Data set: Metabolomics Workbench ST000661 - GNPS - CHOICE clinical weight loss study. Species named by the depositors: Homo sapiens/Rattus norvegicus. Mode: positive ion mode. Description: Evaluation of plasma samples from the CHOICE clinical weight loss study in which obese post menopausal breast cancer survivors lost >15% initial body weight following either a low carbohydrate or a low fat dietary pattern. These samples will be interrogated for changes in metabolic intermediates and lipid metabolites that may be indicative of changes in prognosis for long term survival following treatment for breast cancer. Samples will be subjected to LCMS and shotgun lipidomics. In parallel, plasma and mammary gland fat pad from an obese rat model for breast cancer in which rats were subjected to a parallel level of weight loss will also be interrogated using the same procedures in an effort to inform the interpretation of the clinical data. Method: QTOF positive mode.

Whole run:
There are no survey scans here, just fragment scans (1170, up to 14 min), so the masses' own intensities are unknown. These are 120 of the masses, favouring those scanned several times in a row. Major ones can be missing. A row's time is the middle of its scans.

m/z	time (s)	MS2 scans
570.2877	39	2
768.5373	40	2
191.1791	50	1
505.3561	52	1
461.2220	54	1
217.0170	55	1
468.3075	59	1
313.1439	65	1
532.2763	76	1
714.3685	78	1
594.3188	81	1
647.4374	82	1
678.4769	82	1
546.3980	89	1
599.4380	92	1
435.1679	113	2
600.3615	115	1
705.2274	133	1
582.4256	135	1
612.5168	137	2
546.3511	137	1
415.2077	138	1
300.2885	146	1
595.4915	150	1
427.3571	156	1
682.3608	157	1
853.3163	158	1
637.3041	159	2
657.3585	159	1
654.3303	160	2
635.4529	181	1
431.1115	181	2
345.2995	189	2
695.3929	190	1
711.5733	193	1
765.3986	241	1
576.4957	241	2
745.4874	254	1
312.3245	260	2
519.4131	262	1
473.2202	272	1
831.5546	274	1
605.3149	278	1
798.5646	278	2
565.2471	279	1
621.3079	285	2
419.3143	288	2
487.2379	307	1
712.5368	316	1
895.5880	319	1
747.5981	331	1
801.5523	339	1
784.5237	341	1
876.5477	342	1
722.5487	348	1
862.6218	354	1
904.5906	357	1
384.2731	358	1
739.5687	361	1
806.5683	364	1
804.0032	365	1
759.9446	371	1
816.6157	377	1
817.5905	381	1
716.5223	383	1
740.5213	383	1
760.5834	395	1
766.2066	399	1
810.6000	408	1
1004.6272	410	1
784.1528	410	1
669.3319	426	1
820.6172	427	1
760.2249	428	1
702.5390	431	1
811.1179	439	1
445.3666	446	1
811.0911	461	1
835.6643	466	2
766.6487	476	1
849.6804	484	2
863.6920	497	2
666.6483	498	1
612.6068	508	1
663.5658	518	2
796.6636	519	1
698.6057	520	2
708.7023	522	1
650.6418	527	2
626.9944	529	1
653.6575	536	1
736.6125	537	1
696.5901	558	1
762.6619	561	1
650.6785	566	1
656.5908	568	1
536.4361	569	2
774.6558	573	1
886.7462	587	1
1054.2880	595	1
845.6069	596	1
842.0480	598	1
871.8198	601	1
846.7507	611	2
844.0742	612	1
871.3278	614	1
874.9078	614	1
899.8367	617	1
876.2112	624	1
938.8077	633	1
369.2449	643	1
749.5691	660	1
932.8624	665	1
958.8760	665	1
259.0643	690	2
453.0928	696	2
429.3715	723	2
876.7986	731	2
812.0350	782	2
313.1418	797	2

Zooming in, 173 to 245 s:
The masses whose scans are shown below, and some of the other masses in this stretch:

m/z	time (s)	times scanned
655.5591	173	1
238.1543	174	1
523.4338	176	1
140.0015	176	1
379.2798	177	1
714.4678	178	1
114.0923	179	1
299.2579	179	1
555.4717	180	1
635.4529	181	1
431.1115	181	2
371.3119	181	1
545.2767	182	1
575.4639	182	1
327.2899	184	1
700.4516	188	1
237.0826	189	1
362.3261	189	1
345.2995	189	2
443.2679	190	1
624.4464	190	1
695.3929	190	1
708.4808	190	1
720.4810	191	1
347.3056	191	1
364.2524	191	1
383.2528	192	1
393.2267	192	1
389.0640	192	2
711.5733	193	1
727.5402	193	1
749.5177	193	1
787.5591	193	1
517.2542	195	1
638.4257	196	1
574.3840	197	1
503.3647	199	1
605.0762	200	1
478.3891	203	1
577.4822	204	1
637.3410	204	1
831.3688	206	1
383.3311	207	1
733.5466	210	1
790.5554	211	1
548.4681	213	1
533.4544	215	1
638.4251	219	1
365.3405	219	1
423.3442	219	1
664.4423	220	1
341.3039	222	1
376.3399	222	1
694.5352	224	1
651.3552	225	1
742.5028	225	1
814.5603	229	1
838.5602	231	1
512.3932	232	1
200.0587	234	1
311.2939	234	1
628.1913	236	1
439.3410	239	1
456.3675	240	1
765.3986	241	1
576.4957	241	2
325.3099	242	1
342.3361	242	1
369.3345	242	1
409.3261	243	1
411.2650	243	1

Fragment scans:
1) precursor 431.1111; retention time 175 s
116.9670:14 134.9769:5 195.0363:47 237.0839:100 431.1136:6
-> Ranked ion formulas (unconfirmed): C21H18F3N4OS+, score 0.23. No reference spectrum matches.

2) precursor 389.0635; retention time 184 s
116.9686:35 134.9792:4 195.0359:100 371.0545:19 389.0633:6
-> The ion at 195.0359 would be the monomer if this is a proton-bound dimer. Precursor loses H2O to 371.0545. Formula: undetermined. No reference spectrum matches.

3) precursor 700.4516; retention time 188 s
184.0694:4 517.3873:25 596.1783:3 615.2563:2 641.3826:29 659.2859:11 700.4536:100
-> Tentatively the lipid PC 27:1;O (C35H68NO9P, [M+Na]+).
Assigned peaks:
  641.3826 C32H59NaO9P+ (loss of C3H9N)
  700.4536 precursor

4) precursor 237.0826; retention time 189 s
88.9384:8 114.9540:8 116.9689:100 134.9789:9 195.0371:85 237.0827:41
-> Reads as inorganic or metal-containing ion.

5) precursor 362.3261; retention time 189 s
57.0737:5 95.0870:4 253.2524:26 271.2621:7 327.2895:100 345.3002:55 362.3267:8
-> Likely the lipid MG 17:0 (C20H40O4, [M+NH4]+).
Assigned peaks:
  253.2524 C17H33O+
  271.2621 C17H35O2+ (loss of C3H9NO2)
  327.2895 C20H39O3+ (loss of H2O + NH3)
  345.3002 C20H41O4+ (loss of NH3)
  362.3267 precursor

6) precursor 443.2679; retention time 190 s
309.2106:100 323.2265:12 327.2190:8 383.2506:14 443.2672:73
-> Precursor loses C2H4O2 to 383.2506. Ranked ion formulas (unconfirmed): C29H35N2O2+, score 0.40. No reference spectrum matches.

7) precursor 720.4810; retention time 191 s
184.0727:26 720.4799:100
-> Best ion formula, uncertain: C37H71NO10P+. Class: Glycerophospholipids.
Assigned peaks:
  184.0727 C5H15NO4P+
  720.4799 precursor

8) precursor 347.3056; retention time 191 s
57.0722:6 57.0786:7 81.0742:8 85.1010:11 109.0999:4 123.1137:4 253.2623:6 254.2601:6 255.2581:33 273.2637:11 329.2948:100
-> Best ion formula, uncertain: C20H41O4+. What was isolated is the M+2 isotope of that ion.

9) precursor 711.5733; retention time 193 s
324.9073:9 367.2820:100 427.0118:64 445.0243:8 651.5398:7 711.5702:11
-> Appears at about the same time as scan 5, and together they fit one molecule, C20H40O4, as [M+NH4]+ there and [2M+Na]+ here. The ion is then C40H80NaO8+.
Assigned peaks:
  367.2820 C20H40NaO4+
  711.5702 precursor

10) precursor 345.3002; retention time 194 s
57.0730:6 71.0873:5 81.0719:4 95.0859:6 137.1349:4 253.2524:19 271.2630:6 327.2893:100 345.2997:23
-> Comes out with scan 5, and the two masses fit one molecule, C20H40O4, as [M+NH4]+ there and [M+H]+ here. Tentatively the lipid MG 17:0 (C20H40O4, [M+H]+).
Assigned peaks:
  95.0859 C7H11+
  253.2524 C17H33O+ (loss of C3H8O3)
  271.2630 C17H35O2+ (loss of C3H6O2)
  327.2893 C20H39O3+ (loss of H2O)
  345.2997 precursor

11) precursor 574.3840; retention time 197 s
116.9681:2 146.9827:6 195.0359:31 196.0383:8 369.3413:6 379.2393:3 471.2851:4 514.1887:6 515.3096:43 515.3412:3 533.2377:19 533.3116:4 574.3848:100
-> Ion formula C28H58NNaO7P+; adduct and structure open. A better scan would help confirm this.

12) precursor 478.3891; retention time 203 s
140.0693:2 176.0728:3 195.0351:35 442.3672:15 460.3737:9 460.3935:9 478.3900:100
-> Ion formula C29H52NO4+; adduct and structure open. A better scan would help confirm this.

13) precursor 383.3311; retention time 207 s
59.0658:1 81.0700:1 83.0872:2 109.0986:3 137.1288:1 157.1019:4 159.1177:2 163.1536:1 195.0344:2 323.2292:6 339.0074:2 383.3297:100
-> By mass alone: 159.1177 C12H15+, 157.1019 C12H13+, 81.0700 C6H9+. Formula: undetermined. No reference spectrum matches.

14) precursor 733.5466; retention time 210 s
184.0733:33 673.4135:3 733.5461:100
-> Best ion formula, uncertain: C39H78N2O8P+. Class: Glycerophospholipids.
Assigned peaks:
  184.0733 C5H15NO4P+
  733.5461 precursor

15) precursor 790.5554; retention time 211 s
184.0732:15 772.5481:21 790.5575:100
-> Best ion formula, uncertain: C42H81NO10P+. Class: Glycerophospholipids.
Assigned peaks:
  184.0732 C5H15NO4P+
  772.5481 C42H79NO9P+ (loss of H2O)
  790.5575 precursor

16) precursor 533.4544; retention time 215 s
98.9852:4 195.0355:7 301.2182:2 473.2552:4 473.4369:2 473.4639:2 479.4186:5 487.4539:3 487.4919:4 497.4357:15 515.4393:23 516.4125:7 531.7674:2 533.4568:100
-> Best ion formula, uncertain: C34H61O4+.

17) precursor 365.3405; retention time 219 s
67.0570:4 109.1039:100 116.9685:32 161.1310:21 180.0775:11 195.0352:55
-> Best ion formula, uncertain: C24H45O2+. Another ion of the same compound would help confirm this.

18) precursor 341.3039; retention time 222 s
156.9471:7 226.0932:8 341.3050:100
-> Ion formula C21H41O3+; adduct and structure open. A better scan would help confirm this.

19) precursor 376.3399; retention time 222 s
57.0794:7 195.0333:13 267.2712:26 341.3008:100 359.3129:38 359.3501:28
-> Best ion formula, uncertain: C21H46NO4+. Another ion of the same compound would help confirm this.

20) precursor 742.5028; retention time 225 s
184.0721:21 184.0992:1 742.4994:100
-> Best ion formula, uncertain: C40H73NO9P+. A better scan would help confirm this.

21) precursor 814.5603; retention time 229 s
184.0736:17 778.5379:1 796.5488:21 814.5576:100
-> Best ion formula, uncertain: C44H81NO10P+. Class: Glycerophospholipids.
Assigned peaks:
  184.0736 C5H15NO4P+
  778.5379 C44H77NO8P+ (loss of 2 H2O)
  796.5488 C44H79NO9P+ (loss of H2O)
  814.5576 precursor

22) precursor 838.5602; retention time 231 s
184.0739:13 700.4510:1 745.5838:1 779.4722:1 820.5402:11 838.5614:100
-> Best ion formula, uncertain: C46H81NO10P+.
Assigned peaks:
  184.0739 C5H15NO4P+
  700.4510 C37H67NO9P+
  838.5614 precursor

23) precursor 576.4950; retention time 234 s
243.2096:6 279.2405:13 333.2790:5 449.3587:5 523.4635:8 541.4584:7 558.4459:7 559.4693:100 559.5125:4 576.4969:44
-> Ion C36H66NO4+, likely [M+NH4]+ of C36H62O4; structure open. A better scan would help confirm this.
Assigned peaks:
  243.2096 C18H27+
  333.2790 C22H37O2+
  559.4693 C36H63O4+ (loss of NH3)
  576.4969 precursor
Structure candidates for C36H62O4 [M+NH4]+, most likely first:
  CCCCCC1C=CC2C(C=CC(CCCCCCCC(=O)O)C2CCCCCCCC(=O)O)C1CCCCC (0.07)
  CCCCCC=CCC=CCC=CCC=CCCCC(=O)OCCCCCCCCCCCCCCCC(=O)O (0.03)
  other (0.90)

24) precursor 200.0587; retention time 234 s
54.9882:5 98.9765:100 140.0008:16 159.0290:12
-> Probably not a sample metabolite as such: calcium adduct ion, CaC7H14NO3+.

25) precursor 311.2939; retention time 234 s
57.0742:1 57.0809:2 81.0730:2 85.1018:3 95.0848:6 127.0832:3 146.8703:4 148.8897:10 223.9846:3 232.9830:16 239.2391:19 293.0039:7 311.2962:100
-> Best ion formula, uncertain: C20H39O2+. A better scan would help confirm this.

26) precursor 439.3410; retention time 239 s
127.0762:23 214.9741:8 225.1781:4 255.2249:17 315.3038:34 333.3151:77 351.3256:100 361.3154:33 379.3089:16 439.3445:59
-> Ion C26H47O5+, likely [M+H]+ of C26H46O5; structure open. A better scan would help confirm this.
Assigned peaks:
  127.0762 C7H11O2+
  315.3038 C23H39+
  333.3151 C23H41O+
  351.3256 C23H43O2+ (loss of C3H4O3)
  439.3445 precursor
Structure candidates for C26H46O5 [M+H]+, most likely first:
  CCCCCCCCCCCCCCCCCC=C1CC(CO)(COC(C)=O)OC1=O (0.40)
  other (0.60)

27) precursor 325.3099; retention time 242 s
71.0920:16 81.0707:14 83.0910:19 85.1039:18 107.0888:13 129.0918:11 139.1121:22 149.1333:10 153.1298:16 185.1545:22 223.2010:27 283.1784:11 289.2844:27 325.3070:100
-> By mass alone: 129.0918 C7H13O2+, 81.0707 C6H9+. Formula: undetermined. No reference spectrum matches.

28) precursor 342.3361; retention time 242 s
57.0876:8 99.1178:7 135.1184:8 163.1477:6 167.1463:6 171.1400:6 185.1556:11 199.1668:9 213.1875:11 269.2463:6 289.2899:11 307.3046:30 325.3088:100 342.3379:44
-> Ion formula C21H44NO2+; adduct and structure open. A better scan would help confirm this.
Assigned peaks:
  99.1178 C7H15+
  163.1477 C12H19+
  269.2463 C17H33O2+ (loss of C4H11N)
  289.2899 C21H37+ (loss of 2 H2O + NH3)
  325.3088 C21H41O2+ (loss of NH3)
  342.3379 precursor

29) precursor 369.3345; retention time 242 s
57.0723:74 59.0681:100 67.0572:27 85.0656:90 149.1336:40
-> Best ion formula, uncertain: C23H45O3+.

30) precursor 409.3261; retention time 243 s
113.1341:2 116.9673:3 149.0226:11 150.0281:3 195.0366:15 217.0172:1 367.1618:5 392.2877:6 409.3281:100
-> Best ion formula, uncertain: C23H46NaO4+. Another ion of the same compound would help confirm this.

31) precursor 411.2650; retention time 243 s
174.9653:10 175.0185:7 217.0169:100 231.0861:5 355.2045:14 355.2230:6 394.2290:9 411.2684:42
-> Precursor loses C4H8 to 355.2045. Ranked ion formulas (unconfirmed): C22H39N2O3S+, score 0.11. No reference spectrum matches.

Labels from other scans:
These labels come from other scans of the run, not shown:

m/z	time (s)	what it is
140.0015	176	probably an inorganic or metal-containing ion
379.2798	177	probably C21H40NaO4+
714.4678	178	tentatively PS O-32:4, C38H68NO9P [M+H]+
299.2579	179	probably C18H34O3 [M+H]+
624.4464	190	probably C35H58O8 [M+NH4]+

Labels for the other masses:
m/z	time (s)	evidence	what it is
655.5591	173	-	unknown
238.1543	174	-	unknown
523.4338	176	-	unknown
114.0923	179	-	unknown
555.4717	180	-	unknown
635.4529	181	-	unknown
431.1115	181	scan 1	unknown
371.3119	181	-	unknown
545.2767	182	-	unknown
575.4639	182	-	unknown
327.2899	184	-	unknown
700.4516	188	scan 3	tentatively PC 27:1;O, C35H68NO9P [M+Na]+
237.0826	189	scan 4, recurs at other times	probably an inorganic or metal-containing ion (perhaps background, or a peak's tail)
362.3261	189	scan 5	likely MG 17:0, C20H40O4 [M+NH4]+
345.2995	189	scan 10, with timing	probably [M+H]+ of the molecule that gives 362.3261 (likely MG 17:0)
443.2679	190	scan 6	unknown
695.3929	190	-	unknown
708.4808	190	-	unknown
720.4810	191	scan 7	tentatively C37H71NO10P+
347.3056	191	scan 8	perhaps an isotope peak of C20H41O4+
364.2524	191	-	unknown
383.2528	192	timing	probably [M+K]+ of the molecule that gives 362.3261 (likely MG 17:0)
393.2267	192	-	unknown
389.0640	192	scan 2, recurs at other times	unknown (perhaps background, or a peak's tail)
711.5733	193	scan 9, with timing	probably [2M+Na]+ of the molecule that gives 362.3261 (likely MG 17:0)
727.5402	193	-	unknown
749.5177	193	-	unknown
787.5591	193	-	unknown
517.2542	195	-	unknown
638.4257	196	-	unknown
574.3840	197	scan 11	probably C28H58NNaO7P+
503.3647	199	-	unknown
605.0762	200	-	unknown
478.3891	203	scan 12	probably C29H52NO4+
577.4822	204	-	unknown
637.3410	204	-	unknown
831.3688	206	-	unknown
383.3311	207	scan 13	unknown
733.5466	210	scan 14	tentatively C39H78N2O8P+
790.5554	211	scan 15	tentatively C42H81NO10P+
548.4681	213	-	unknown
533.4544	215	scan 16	tentatively C34H61O4+
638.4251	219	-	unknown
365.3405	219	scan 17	tentatively C24H45O2+
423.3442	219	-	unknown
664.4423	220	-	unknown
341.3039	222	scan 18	probably C21H41O3+
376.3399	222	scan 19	tentatively C21H46NO4+
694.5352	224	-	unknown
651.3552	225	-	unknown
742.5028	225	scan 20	tentatively C40H73NO9P+
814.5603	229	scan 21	tentatively C44H81NO10P+
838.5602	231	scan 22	tentatively C46H81NO10P+
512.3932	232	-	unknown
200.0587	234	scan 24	probably a calcium adduct ion
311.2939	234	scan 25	tentatively C20H39O2+
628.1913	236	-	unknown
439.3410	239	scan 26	probably C26H46O5 [M+H]+
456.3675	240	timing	probably [M+NH4]+ of the molecule that gives 439.3410 (C26H46O5)
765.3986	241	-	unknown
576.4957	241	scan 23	probably C36H62O4 [M+NH4]+
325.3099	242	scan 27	unknown
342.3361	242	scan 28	probably C21H44NO2+
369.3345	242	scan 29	tentatively C23H45O3+
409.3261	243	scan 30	tentatively C23H46NaO4+
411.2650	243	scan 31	unknown

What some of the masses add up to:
- At 189 s, 4 masses probably come from one molecule, likely MG 17:0 (C20H40O4): 362.3261 [M+NH4]+, 345.2995 [M+H]+, 383.2528 [M+K]+ and 711.5733 [2M+Na]+.
- At 239 s, 2 masses probably come from one molecule, C26H46O5: 439.3410 [M+H]+ and 456.3675 [M+NH4]+.